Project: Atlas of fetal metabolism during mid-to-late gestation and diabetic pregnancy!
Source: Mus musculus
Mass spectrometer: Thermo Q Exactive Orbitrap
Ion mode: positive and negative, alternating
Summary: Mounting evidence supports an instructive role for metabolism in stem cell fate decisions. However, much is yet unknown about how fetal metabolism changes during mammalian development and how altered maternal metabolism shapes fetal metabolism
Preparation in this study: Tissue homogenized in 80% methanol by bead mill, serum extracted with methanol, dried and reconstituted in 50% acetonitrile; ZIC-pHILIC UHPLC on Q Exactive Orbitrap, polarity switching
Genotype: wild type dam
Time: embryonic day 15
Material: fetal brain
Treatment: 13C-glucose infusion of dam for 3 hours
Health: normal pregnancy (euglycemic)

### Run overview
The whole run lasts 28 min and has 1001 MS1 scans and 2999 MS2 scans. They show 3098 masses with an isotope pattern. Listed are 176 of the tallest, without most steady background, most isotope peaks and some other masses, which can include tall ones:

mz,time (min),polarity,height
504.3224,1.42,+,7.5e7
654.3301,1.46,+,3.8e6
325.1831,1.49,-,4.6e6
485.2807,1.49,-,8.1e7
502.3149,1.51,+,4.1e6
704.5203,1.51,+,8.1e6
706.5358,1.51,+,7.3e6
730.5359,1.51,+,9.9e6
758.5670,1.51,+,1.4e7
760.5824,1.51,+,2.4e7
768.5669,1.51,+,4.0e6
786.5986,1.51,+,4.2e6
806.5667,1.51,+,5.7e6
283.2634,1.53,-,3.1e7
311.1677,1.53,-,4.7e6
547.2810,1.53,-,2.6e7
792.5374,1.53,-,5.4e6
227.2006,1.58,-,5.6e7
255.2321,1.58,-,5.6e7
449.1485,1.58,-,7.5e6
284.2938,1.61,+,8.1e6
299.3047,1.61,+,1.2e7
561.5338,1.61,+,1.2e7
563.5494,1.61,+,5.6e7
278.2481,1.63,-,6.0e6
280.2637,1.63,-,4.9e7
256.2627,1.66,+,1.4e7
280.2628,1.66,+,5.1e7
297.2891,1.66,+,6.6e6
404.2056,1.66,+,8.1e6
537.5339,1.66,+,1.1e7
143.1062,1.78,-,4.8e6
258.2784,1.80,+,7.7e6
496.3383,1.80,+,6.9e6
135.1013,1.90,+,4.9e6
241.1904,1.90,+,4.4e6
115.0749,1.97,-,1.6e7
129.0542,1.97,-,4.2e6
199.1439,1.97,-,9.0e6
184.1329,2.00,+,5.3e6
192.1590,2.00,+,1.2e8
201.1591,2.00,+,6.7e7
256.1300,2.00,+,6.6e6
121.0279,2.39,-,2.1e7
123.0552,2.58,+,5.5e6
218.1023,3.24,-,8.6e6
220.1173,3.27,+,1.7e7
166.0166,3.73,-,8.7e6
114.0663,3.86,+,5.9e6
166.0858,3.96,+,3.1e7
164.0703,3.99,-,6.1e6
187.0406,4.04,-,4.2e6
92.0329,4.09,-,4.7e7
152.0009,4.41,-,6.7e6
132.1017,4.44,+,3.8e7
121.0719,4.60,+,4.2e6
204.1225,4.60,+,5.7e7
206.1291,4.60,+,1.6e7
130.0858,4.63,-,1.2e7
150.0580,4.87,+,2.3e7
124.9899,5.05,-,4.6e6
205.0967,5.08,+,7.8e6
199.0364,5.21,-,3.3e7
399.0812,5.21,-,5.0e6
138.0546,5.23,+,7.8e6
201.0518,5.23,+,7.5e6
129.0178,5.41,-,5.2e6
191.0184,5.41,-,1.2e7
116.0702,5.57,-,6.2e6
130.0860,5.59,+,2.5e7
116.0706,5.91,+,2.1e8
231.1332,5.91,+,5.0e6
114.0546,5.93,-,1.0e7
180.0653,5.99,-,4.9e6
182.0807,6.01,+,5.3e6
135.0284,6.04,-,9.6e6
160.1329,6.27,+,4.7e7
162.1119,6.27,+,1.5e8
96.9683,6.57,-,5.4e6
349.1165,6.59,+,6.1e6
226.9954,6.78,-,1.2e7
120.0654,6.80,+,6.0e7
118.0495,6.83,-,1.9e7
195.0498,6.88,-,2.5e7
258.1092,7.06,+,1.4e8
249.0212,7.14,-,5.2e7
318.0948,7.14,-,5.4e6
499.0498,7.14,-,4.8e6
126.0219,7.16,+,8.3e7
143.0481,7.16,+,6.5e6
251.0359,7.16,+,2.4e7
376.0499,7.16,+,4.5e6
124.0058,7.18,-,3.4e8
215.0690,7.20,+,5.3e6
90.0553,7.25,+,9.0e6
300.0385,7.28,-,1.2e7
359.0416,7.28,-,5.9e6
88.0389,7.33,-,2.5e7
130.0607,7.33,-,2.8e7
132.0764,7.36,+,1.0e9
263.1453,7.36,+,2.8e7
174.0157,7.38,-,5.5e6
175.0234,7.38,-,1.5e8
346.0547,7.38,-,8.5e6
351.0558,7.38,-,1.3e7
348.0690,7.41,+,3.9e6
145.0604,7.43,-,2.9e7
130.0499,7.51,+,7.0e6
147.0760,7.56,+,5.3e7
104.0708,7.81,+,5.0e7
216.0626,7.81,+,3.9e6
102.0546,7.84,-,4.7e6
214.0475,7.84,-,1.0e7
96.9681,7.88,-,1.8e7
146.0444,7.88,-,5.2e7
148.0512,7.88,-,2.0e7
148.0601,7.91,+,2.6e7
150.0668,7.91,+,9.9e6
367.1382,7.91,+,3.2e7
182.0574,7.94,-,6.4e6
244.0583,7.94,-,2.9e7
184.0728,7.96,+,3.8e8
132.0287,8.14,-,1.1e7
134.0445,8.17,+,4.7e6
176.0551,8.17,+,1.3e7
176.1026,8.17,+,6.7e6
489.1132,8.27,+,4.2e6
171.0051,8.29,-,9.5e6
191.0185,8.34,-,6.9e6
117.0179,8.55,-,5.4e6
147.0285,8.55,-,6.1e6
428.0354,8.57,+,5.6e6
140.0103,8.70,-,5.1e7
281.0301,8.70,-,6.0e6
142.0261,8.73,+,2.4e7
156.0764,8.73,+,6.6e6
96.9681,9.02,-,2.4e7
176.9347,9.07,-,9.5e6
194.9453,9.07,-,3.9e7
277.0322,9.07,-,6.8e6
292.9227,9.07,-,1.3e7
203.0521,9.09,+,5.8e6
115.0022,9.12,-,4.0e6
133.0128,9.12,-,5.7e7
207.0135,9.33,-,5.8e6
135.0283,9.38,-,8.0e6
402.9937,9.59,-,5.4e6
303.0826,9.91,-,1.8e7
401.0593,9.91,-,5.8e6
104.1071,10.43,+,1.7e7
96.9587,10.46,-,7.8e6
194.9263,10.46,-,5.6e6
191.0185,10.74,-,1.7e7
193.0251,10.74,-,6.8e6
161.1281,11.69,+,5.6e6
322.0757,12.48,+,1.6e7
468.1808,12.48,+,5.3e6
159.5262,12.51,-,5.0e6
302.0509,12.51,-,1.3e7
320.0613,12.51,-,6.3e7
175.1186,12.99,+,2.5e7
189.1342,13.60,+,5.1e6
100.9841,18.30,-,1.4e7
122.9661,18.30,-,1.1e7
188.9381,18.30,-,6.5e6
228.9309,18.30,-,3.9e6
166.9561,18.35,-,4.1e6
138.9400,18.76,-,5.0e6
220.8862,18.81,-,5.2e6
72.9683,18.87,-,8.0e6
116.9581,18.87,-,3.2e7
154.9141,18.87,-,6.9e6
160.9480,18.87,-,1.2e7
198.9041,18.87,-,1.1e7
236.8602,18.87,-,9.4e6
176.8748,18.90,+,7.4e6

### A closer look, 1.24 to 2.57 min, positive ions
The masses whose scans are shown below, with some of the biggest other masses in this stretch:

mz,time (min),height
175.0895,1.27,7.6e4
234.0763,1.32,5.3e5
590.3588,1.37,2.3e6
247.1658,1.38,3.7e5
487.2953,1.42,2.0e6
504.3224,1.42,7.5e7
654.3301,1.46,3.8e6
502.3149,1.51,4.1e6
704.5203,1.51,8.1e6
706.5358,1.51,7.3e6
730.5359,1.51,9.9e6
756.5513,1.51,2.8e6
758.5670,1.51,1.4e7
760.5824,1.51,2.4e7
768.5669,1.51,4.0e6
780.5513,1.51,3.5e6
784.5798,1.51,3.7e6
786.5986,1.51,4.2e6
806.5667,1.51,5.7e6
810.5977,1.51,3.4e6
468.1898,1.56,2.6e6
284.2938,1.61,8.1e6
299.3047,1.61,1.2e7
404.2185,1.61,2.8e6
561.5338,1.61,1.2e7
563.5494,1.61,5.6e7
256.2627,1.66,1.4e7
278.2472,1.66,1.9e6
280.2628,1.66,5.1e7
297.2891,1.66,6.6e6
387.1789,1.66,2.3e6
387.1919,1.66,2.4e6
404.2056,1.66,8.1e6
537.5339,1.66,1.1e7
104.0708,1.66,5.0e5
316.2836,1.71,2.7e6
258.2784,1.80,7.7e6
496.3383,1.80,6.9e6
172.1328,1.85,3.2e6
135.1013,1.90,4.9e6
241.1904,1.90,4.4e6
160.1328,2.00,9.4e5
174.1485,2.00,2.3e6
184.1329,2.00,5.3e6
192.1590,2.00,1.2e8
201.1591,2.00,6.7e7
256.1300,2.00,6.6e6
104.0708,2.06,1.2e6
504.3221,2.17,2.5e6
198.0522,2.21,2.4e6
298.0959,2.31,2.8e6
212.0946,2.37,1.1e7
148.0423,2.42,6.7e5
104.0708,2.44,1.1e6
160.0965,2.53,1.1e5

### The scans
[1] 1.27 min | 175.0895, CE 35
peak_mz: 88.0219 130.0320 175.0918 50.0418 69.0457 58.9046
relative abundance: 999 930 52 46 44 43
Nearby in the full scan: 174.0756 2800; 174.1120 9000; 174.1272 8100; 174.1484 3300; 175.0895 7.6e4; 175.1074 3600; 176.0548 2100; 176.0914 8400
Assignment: Likely formula C7H14N2OS ([M+H]+, ion C7H15N2OS+). This scan alone may not settle the call.
Peak formulas, by exact mass: m/z 69.0457 C3H5N2+; m/z 88.0219 C3H6NS+ (loss of C4H9NO); m/z 130.0320 C5H8NOS+ (loss of C2H7N); m/z 175.0918 C7H15N2OS+ precursor
Structure candidates for C7H14N2OS [M+H]+, most likely first: N,N-dimethylmorpholine-4-carbothioamide, CN(C)C(=S)N1CCOCC1 0.27; 1,1,3-trimethyl-3-(2-oxopropyl)thiourea, CC(=O)CN(C)C(=S)N(C)C 0.04; none of these 0.69

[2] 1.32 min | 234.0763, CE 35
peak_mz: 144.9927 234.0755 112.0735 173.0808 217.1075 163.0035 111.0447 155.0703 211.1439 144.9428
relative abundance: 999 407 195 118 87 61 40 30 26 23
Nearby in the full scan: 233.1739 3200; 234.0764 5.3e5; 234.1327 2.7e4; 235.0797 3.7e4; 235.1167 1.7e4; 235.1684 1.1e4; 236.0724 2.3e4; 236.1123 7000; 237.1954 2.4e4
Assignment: [M+Na]+ of C7H17NO4S; best candidate, uncertain: C[N+](C)(CCO)CCCS(=O)(=O)[O-]. Likely class: Organic sulfonic acids and derivatives.
Peak formulas, by exact mass: m/z 112.0735 C4H11NNaO+; m/z 144.9927 C3H6NaO3S+ (loss of C4H11NO); m/z 163.0035 C3H8NaO4S+ (loss of C4H9N); m/z 234.0755 C7H17NNaO4S+ precursor
Structure candidates for C7H17NO4S [M+Na]+, most likely first: C[N+](C)(CCO)CCCS(=O)(=O)[O-] 0.59; none of these 0.41

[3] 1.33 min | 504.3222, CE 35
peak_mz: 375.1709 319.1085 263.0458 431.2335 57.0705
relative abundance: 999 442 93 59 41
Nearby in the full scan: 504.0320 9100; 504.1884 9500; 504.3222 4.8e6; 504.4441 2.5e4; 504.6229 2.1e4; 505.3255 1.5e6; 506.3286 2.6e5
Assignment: [M+NH4]+ of C29H43O4P; best candidate, uncertain: CC(C)(C)c1cc2c(c(C(C)(C)C)c1)OP(=O)(O)Oc1c(cc(C(C)(C)C)cc1C(C)(C)C)C2.
Peak formulas, by exact mass: m/z 57.0705 C4H9+; m/z 263.0458 C13H12O4P+; m/z 319.1085 C17H20O4P+; m/z 375.1709 C21H28O4P+; m/z 431.2335 C25H36O4P+ (loss of C4H11N)
Structure candidates for C29H43O4P [M+NH4]+, most likely first: CC(C)(C)c1cc2c(c(C(C)(C)C)c1)OP(=O)(O)Oc1c(cc(C(C)(C)C)cc1C(C)(C)C)C2 0.62; none of these 0.38

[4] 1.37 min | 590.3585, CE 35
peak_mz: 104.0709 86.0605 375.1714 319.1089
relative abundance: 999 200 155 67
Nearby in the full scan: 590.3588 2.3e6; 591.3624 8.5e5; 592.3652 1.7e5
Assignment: Candidate ion formulas, none certain: C33H53NO6P+, score 0.79. Under C33H53NO6P+: peaks explained: 375.1714 C21H28O4P+, 319.1089 C17H20O4P+, 104.0709 C4H10NO2+, 86.0605 C4H8NO+. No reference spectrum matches.

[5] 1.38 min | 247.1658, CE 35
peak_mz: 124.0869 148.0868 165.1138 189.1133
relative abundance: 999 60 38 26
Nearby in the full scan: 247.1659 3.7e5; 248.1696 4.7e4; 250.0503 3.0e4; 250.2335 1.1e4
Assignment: Best ion formula, uncertain: C12H19N6+.
Peak formulas, by exact mass: m/z 124.0869 C6H10N3+; m/z 148.0868 C8H10N3+ (loss of C4H9N3)

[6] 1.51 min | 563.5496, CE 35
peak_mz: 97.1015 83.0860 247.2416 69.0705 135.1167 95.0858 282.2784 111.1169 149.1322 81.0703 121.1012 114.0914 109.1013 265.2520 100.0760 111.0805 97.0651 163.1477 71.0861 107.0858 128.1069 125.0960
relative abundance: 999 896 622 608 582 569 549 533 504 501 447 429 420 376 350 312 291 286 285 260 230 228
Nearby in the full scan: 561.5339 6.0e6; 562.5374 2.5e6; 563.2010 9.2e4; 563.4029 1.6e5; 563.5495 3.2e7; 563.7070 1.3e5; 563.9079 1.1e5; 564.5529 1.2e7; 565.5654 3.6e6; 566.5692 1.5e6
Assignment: Likely the lipid FA 18:1 amide (C18H35NO, [2M+H]+). This ion alone may not settle the call.
Peak formulas, by exact mass: m/z 69.0705 C5H9+; m/z 71.0861 C5H11+; m/z 81.0703 C6H9+; m/z 83.0860 C6H11+; m/z 95.0858 C7H11+; m/z 97.0651 C6H9O+; m/z 97.1015 C7H13+; m/z 100.0760 C5H10NO+; m/z 107.0858 C8H11+; m/z 109.1013 C8H13+; m/z 111.0805 C7H11O+; m/z 111.1169 C8H15+; m/z 114.0914 C6H12NO+; m/z 121.1012 C9H13+; m/z 125.0960 C8H13O+; m/z 128.1069 C7H14NO+; m/z 135.1167 C10H15+; m/z 149.1322 C11H17+; m/z 163.1477 C12H19+; m/z 247.2416 C18H31+; m/z 265.2520 C18H33O+; m/z 282.2784 C18H36NO+

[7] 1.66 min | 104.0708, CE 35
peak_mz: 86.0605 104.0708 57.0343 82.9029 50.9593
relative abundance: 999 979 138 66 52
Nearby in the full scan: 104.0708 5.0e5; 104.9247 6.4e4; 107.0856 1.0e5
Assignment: [M+H]+ of C4H9NO2, probably 3-aminoisobutanoic acid, CC(CN)C(=O)O. This scan alone may not settle the call.
Peak formulas, by exact mass: m/z 57.0343 C3H5O+ (loss of CH5NO); m/z 86.0605 C4H8NO+ (loss of H2O); m/z 104.0708 C4H10NO2+ precursor
Structure candidates for C4H9NO2 [M+H]+, most likely first: 3-aminoisobutanoic acid, CC(CN)C(=O)O 0.74; none of these 0.26

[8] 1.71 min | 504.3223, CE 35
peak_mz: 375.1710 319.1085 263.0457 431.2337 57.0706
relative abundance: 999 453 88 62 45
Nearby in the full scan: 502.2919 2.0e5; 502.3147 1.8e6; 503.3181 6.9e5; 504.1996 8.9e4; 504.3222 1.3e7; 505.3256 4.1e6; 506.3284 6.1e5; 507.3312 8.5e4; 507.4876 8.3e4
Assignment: [M+NH4]+ of C29H43O4P; best candidate, uncertain: CC(C)(C)c1cc2c(c(C(C)(C)C)c1)OP(=O)(O)Oc1c(cc(C(C)(C)C)cc1C(C)(C)C)C2.
Peak formulas, by exact mass: m/z 57.0706 C4H9+; m/z 263.0457 C13H12O4P+; m/z 319.1085 C17H20O4P+; m/z 375.1710 C21H28O4P+; m/z 431.2337 C25H36O4P+ (loss of C4H11N)
Structure candidates for C29H43O4P [M+NH4]+, most likely first: CC(C)(C)c1cc2c(c(C(C)(C)C)c1)OP(=O)(O)Oc1c(cc(C(C)(C)C)cc1C(C)(C)C)C2 0.62; none of these 0.38

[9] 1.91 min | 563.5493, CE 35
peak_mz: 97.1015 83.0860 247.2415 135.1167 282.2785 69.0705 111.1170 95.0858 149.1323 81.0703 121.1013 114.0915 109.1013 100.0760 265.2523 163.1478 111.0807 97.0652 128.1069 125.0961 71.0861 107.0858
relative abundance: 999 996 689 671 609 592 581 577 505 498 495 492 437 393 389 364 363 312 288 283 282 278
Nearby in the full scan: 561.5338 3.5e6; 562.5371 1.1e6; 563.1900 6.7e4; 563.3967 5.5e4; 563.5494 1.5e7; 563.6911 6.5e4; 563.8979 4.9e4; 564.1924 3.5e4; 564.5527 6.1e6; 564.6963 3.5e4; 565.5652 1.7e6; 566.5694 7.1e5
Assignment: The ion is C36H71N2O2+. This scan alone may not settle the call.
Peak formulas, by exact mass: m/z 69.0705 C5H9+; m/z 71.0861 C5H11+; m/z 81.0703 C6H9+; m/z 83.0860 C6H11+; m/z 95.0858 C7H11+; m/z 97.0652 C6H9O+; m/z 97.1015 C7H13+; m/z 100.0760 C5H10NO+; m/z 107.0858 C8H11+; m/z 109.1013 C8H13+; m/z 111.0807 C7H11O+; m/z 111.1170 C8H15+; m/z 114.0915 C6H12NO+; m/z 121.1013 C9H13+; m/z 125.0961 C8H13O+; m/z 128.1069 C7H14NO+; m/z 135.1167 C10H15+; m/z 149.1323 C11H17+; m/z 163.1478 C12H19+; m/z 247.2415 C18H31+; m/z 265.2523 C18H33O+; m/z 282.2785 C18H36NO+

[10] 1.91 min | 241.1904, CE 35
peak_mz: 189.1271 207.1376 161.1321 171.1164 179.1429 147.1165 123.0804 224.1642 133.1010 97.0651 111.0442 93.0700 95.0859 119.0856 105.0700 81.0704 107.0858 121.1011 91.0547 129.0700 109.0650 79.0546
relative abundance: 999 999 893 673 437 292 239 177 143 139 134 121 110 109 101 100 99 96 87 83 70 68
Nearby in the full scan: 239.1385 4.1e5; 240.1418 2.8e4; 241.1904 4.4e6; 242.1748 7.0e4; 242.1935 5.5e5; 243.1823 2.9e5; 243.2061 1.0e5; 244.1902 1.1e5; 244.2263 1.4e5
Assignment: Best ion formula, uncertain: C13H25N2O2+. This spectrum alone may not be enough to confirm it.
Peak formulas, by exact mass: m/z 79.0546 C6H7+; m/z 81.0704 C6H9+; m/z 91.0547 C7H7+; m/z 93.0700 C7H9+; m/z 95.0859 C7H11+; m/z 97.0651 C6H9O+; m/z 105.0700 C8H9+; m/z 107.0858 C8H11+; m/z 109.0650 C7H9O+; m/z 111.0442 C6H7O2+; m/z 119.0856 C9H11+; m/z 121.1011 C9H13+; m/z 123.0804 C8H11O+; m/z 129.0700 C10H9+; m/z 133.1010 C10H13+; m/z 147.1165 C11H15+; m/z 161.1321 C12H17+; m/z 179.1429 C12H19O+ (loss of CH6N2O); m/z 224.1642 C13H22NO2+ (loss of NH3)

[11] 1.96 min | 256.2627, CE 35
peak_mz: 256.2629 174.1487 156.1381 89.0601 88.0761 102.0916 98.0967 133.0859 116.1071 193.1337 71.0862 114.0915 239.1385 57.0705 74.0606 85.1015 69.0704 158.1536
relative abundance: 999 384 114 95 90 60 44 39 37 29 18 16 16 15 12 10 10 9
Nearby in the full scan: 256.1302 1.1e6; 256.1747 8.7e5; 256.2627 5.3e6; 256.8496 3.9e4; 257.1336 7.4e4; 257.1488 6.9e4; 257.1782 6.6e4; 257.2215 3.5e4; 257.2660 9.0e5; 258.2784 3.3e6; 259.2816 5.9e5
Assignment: The ion is C16H34NO+.

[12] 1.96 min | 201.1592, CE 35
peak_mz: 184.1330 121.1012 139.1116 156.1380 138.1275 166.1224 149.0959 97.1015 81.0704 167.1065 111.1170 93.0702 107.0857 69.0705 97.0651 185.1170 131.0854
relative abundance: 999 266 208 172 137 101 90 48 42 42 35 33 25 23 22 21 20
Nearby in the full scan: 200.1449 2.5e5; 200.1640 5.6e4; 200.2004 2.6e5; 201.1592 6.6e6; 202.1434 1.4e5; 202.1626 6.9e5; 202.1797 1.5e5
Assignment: [M+H]+ of C10H20N2O2; best candidate, uncertain: decanediamide, NC(=O)CCCCCCCCC(N)=O.
Peak formulas, by exact mass: m/z 81.0704 C6H9+; m/z 97.1015 C7H13+; m/z 121.1012 C9H13+; m/z 138.1275 C9H16N+ (loss of CH5NO2); m/z 139.1116 C9H15O+ (loss of CH6N2O); m/z 156.1380 C9H18NO+ (loss of CH3NO); m/z 166.1224 C10H16NO+ (loss of H2O + NH3); m/z 184.1330 C10H18NO2+ (loss of NH3)
Structure candidates for C10H20N2O2 [M+H]+, most likely first: decanediamide, NC(=O)CCCCCCCCC(N)=O 0.63; 2-methylnonanediamide, CC(CCCCCCC(N)=O)C(N)=O 0.03; none of these 0.34

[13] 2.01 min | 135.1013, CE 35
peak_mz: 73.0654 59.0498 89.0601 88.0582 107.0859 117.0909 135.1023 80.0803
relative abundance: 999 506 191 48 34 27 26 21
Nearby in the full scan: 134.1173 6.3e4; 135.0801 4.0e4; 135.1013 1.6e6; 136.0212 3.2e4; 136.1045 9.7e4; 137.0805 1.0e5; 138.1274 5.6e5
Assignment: [M+H]+ of C6H14O3, probably 2-(2-Ethoxyethoxy)ethanol, CCOCCOCCO.
Peak formulas, by exact mass: m/z 59.0498 C3H7O+ (loss of C3H8O2); m/z 73.0654 C4H9O+ from *CCOCC; m/z 89.0601 C4H9O2+ (loss of C2H6O); m/z 135.1023 C6H15O3+ precursor
Structure candidates for C6H14O3 [M+H]+, most likely first: 2-(2-Ethoxyethoxy)ethanol, CCOCCOCCO 0.79; none of these 0.21

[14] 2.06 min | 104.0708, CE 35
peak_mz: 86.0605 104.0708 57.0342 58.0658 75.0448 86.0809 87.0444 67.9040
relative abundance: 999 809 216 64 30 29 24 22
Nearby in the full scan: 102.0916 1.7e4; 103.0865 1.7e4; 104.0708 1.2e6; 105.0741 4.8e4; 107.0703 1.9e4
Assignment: Tentatively 3-aminoisobutanoic acid, CC(CN)C(=O)O or a related isomer (C4H9NO2, [M+H]+).
Peak formulas, by exact mass: m/z 57.0342 C3H5O+ (loss of CH5NO); m/z 58.0658 C3H8N+ (loss of CH2O2); m/z 86.0605 C4H8NO+ (loss of H2O); m/z 104.0708 C4H10NO2+ precursor
Structure candidates for C4H9NO2 [M+H]+, most likely first: 3-aminoisobutanoic acid, CC(CN)C(=O)O 0.40; none of these 0.60

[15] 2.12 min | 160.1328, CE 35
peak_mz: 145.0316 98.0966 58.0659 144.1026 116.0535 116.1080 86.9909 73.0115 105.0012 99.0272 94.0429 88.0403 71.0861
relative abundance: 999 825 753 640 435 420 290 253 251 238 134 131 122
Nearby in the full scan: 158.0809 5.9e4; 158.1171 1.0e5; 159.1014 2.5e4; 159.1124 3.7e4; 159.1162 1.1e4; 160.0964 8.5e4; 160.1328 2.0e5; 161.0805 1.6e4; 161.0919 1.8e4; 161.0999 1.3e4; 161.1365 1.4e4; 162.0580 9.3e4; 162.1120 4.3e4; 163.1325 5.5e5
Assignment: The ion is C8H18NO2+. This scan alone may not settle the call.
Peak formulas, by exact mass: m/z 58.0659 C3H8N+; m/z 71.0861 C5H11+ (loss of C3H7NO2); m/z 88.0403 C3H6NO2+ (loss of C5H12); m/z 98.0966 C6H12N+ (loss of C2H6O2); m/z 116.1080 C6H14NO+ (loss of C2H4O); m/z 144.1026 C7H14NO2+ (loss of CH4)

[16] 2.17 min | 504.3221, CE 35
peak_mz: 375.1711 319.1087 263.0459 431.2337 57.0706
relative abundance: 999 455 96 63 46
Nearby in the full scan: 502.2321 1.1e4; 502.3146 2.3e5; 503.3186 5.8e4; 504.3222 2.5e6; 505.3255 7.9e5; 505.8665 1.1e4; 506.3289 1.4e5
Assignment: [M+NH4]+ of C29H43O4P; best candidate, uncertain: CC(C)(C)c1cc2c(c(C(C)(C)C)c1)OP(=O)(O)Oc1c(cc(C(C)(C)C)cc1C(C)(C)C)C2.
Peak formulas, by exact mass: m/z 57.0706 C4H9+; m/z 263.0459 C13H12O4P+; m/z 319.1087 C17H20O4P+; m/z 375.1711 C21H28O4P+; m/z 431.2337 C25H36O4P+ (loss of C4H11N)
Structure candidates for C29H43O4P [M+NH4]+, most likely first: CC(C)(C)c1cc2c(c(C(C)(C)C)c1)OP(=O)(O)Oc1c(cc(C(C)(C)C)cc1C(C)(C)C)C2 0.62; none of these 0.38

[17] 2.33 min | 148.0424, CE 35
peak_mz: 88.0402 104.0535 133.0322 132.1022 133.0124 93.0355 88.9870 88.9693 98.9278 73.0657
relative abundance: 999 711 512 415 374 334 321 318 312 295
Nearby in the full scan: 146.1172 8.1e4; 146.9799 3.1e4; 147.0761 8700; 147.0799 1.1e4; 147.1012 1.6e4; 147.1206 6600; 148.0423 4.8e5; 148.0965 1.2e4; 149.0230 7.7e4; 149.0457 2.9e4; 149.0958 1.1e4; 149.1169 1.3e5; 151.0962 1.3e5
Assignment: Best ion formula, uncertain: C5H10NO2S+.
Peak formulas, by exact mass: m/z 73.0657 C4H9O+ (loss of CHNOS); m/z 88.0402 C3H6NO2+ (loss of C2H4S); m/z 88.9693 C2HO2S+ (loss of C3H9N); m/z 104.0535 C4H10NS+ (loss of CO2)

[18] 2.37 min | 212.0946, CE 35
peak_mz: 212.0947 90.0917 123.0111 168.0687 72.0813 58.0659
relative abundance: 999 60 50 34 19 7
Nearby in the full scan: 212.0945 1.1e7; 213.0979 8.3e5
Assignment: The ion is C7H18NO4S+.
Peak formulas, by exact mass: m/z 58.0659 C3H8N+; m/z 72.0813 C4H10N+; m/z 90.0917 C4H12NO+; m/z 123.0111 C3H7O3S+ (loss of C4H11NO); m/z 168.0687 C5H14NO3S+ (loss of C2H4O); m/z 212.0947 C7H18NO4S+ precursor

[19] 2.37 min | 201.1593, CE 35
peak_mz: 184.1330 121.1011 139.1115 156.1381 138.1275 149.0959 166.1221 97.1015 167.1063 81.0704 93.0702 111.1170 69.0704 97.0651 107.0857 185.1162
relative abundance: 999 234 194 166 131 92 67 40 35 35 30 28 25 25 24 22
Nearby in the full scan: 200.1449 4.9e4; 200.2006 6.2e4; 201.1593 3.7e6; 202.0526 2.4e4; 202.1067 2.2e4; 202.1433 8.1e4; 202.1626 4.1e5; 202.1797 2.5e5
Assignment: [M+H]+ of C10H20N2O2; best candidate, uncertain: decanediamide, NC(=O)CCCCCCCCC(N)=O.
Peak formulas, by exact mass: m/z 97.1015 C7H13+; m/z 121.1011 C9H13+; m/z 138.1275 C9H16N+ (loss of CH5NO2); m/z 139.1115 C9H15O+ (loss of CH6N2O); m/z 156.1381 C9H18NO+ (loss of CH3NO); m/z 166.1221 C10H16NO+ (loss of H2O + NH3); m/z 184.1330 C10H18NO2+ (loss of NH3)
Structure candidates for C10H20N2O2 [M+H]+, most likely first: decanediamide, NC(=O)CCCCCCCCC(N)=O 0.63; 2-methylnonanediamide, CC(CCCCCCC(N)=O)C(N)=O 0.03; none of these 0.34

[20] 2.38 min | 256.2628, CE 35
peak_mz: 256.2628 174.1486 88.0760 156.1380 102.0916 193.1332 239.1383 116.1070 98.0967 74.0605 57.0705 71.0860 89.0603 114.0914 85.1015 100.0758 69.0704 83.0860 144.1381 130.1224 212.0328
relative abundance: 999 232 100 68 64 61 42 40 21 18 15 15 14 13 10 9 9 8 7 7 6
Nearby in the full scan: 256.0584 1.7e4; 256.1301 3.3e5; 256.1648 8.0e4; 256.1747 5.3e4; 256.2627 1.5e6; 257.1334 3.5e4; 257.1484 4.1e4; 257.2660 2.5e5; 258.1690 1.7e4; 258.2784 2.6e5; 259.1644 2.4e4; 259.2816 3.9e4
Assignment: The ion is C16H34NO+.

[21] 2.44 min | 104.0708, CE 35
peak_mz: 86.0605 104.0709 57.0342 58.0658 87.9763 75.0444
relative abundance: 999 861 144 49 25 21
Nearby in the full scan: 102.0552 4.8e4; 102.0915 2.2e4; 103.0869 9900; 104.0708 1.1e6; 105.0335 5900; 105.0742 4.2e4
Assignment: Tentatively 3-aminoisobutanoic acid, CC(CN)C(=O)O or a related isomer (C4H9NO2, [M+H]+).
Peak formulas, by exact mass: m/z 57.0342 C3H5O+ (loss of CH5NO); m/z 58.0658 C3H8N+ (loss of CH2O2); m/z 86.0605 C4H8NO+ (loss of H2O); m/z 104.0709 C4H10NO2+ precursor
Structure candidates for C4H9NO2 [M+H]+, most likely first: 3-aminoisobutanoic acid, CC(CN)C(=O)O 0.40; none of these 0.60

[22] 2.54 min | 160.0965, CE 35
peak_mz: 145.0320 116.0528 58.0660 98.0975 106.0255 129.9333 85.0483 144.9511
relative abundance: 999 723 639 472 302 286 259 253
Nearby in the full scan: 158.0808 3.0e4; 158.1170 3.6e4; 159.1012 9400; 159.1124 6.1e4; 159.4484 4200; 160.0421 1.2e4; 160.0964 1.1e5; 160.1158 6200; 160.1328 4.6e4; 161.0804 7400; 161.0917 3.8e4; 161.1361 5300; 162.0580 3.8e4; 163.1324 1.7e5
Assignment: Best ion formula, uncertain: C7H14NO3+. This scan alone may not settle the call. Some main peaks are unassigned, so the spectrum may be mixed.

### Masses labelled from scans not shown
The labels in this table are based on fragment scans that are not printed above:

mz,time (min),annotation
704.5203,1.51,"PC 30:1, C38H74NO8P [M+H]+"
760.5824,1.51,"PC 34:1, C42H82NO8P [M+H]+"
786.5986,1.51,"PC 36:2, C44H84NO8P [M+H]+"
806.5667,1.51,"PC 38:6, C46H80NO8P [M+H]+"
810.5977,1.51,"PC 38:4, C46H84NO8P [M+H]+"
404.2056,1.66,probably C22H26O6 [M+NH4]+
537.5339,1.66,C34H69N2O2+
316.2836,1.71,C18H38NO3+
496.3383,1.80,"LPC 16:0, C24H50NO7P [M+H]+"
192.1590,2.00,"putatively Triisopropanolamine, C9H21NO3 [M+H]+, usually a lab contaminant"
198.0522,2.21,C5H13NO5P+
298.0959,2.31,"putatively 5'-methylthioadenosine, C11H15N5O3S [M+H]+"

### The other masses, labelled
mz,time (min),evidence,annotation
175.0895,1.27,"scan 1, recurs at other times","probably C7H14N2OS [M+H]+ (perhaps background, or a peak's tail)"
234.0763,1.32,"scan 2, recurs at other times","tentatively C[N+](C)(CCO)CCCS(=O)(=O)[O-], C7H17NO4S [M+Na]+, usually a lab contaminant (perhaps background, or a peak's tail)"
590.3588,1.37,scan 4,unassigned
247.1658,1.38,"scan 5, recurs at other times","tentatively C12H19N6+ (perhaps background, or a peak's tail)"
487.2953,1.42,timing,"probably [M+H]+ of the molecule that gives 504.3224 (C29H43O4P), usually a lab contaminant"
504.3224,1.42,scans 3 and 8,"tentatively CC(C)(C)c1cc2c(c(C(C)(C)C)c1)OP(=O)(O)Oc1c(cc(C(C)(C)C)cc1C(C)(C)C)C2, C29H43O4P [M+NH4]+, usually a lab contaminant"
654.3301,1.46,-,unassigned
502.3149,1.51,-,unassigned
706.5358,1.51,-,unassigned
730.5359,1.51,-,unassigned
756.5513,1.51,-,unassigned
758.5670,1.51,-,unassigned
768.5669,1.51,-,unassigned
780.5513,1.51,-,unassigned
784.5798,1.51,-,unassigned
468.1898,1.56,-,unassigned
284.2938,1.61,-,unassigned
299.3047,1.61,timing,"probably [M+NH4]+ of the molecule that gives 563.5494 (likely FA 18:1 amide), usually a lab contaminant"
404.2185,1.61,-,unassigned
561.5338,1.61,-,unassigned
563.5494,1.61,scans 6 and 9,"likely FA 18:1 amide, C18H35NO [2M+H]+, usually a lab contaminant"
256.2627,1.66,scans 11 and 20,probably C16H34NO+
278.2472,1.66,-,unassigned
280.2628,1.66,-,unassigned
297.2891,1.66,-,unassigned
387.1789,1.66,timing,probably [M+H]+ of the molecule that gives 404.2056 (C22H26O6)
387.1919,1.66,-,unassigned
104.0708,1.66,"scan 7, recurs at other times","likely 3-aminoisobutanoic acid, C4H9NO2 [M+H]+ (perhaps background, or a peak's tail)"
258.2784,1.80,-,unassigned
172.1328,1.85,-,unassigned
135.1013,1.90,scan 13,"likely 2-(2-Ethoxyethoxy)ethanol, C6H14O3 [M+H]+, usually a lab contaminant"
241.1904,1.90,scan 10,tentatively C13H25N2O2+
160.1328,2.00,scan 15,probably C8H18NO2+
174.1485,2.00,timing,"probably [M+H-H2O]+ of the molecule that gives 192.1590 (putatively Triisopropanolamine), usually a lab contaminant"
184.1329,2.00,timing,probably [M+H-NH3]+ of the molecule that gives 201.1591 (tentatively decanediamide)
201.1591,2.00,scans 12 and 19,"tentatively decanediamide, C10H20N2O2 [M+H]+"
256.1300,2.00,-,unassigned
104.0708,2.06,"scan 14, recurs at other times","tentatively 3-aminoisobutanoic acid or an isomer, C4H9NO2 [M+H]+ (perhaps background, or a peak's tail)"
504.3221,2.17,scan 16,"tentatively CC(C)(C)c1cc2c(c(C(C)(C)C)c1)OP(=O)(O)Oc1c(cc(C(C)(C)C)cc1C(C)(C)C)C2, C29H43O4P [M+NH4]+, usually a lab contaminant"
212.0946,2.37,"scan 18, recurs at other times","C7H18NO4S+ (perhaps background, or a peak's tail)"
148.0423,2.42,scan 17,tentatively C5H10NO2S+
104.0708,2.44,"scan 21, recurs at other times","tentatively 3-aminoisobutanoic acid or an isomer, C4H9NO2 [M+H]+ (perhaps background, or a peak's tail)"
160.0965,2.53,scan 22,tentatively C7H14NO3+ (the spectrum may be mixed)

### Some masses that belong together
- At 1.42 min, 2 masses probably come from one molecule, tentatively CC(C)(C)c1cc2c(c(C(C)(C)C)c1)OP(=O)(O)Oc1c(cc(C(C)(C)C)cc1C(C)(C)C)C2 (C29H43O4P), usually a lab contaminant: 504.3224 [M+NH4]+ and 487.2953 [M+H]+.
- At 1.61 min, 2 masses probably come from one molecule, likely FA 18:1 amide (C18H35NO), usually a lab contaminant: 563.5494 [2M+H]+ and 299.3047 [M+NH4]+.
- At 1.66 min, 2 masses probably come from one molecule, C22H26O6: 404.2056 [M+NH4]+ and 387.1789 [M+H]+.
- At 2.00 min, 2 masses probably come from one molecule, putatively Triisopropanolamine (C9H21NO3), usually a lab contaminant: 192.1590 [M+H]+ and 174.1485 [M+H-H2O]+.
- At 2.00 min, 2 masses probably come from one molecule, tentatively decanediamide (C10H20N2O2): 201.1591 [M+H]+ and 184.1329 [M+H-NH3]+.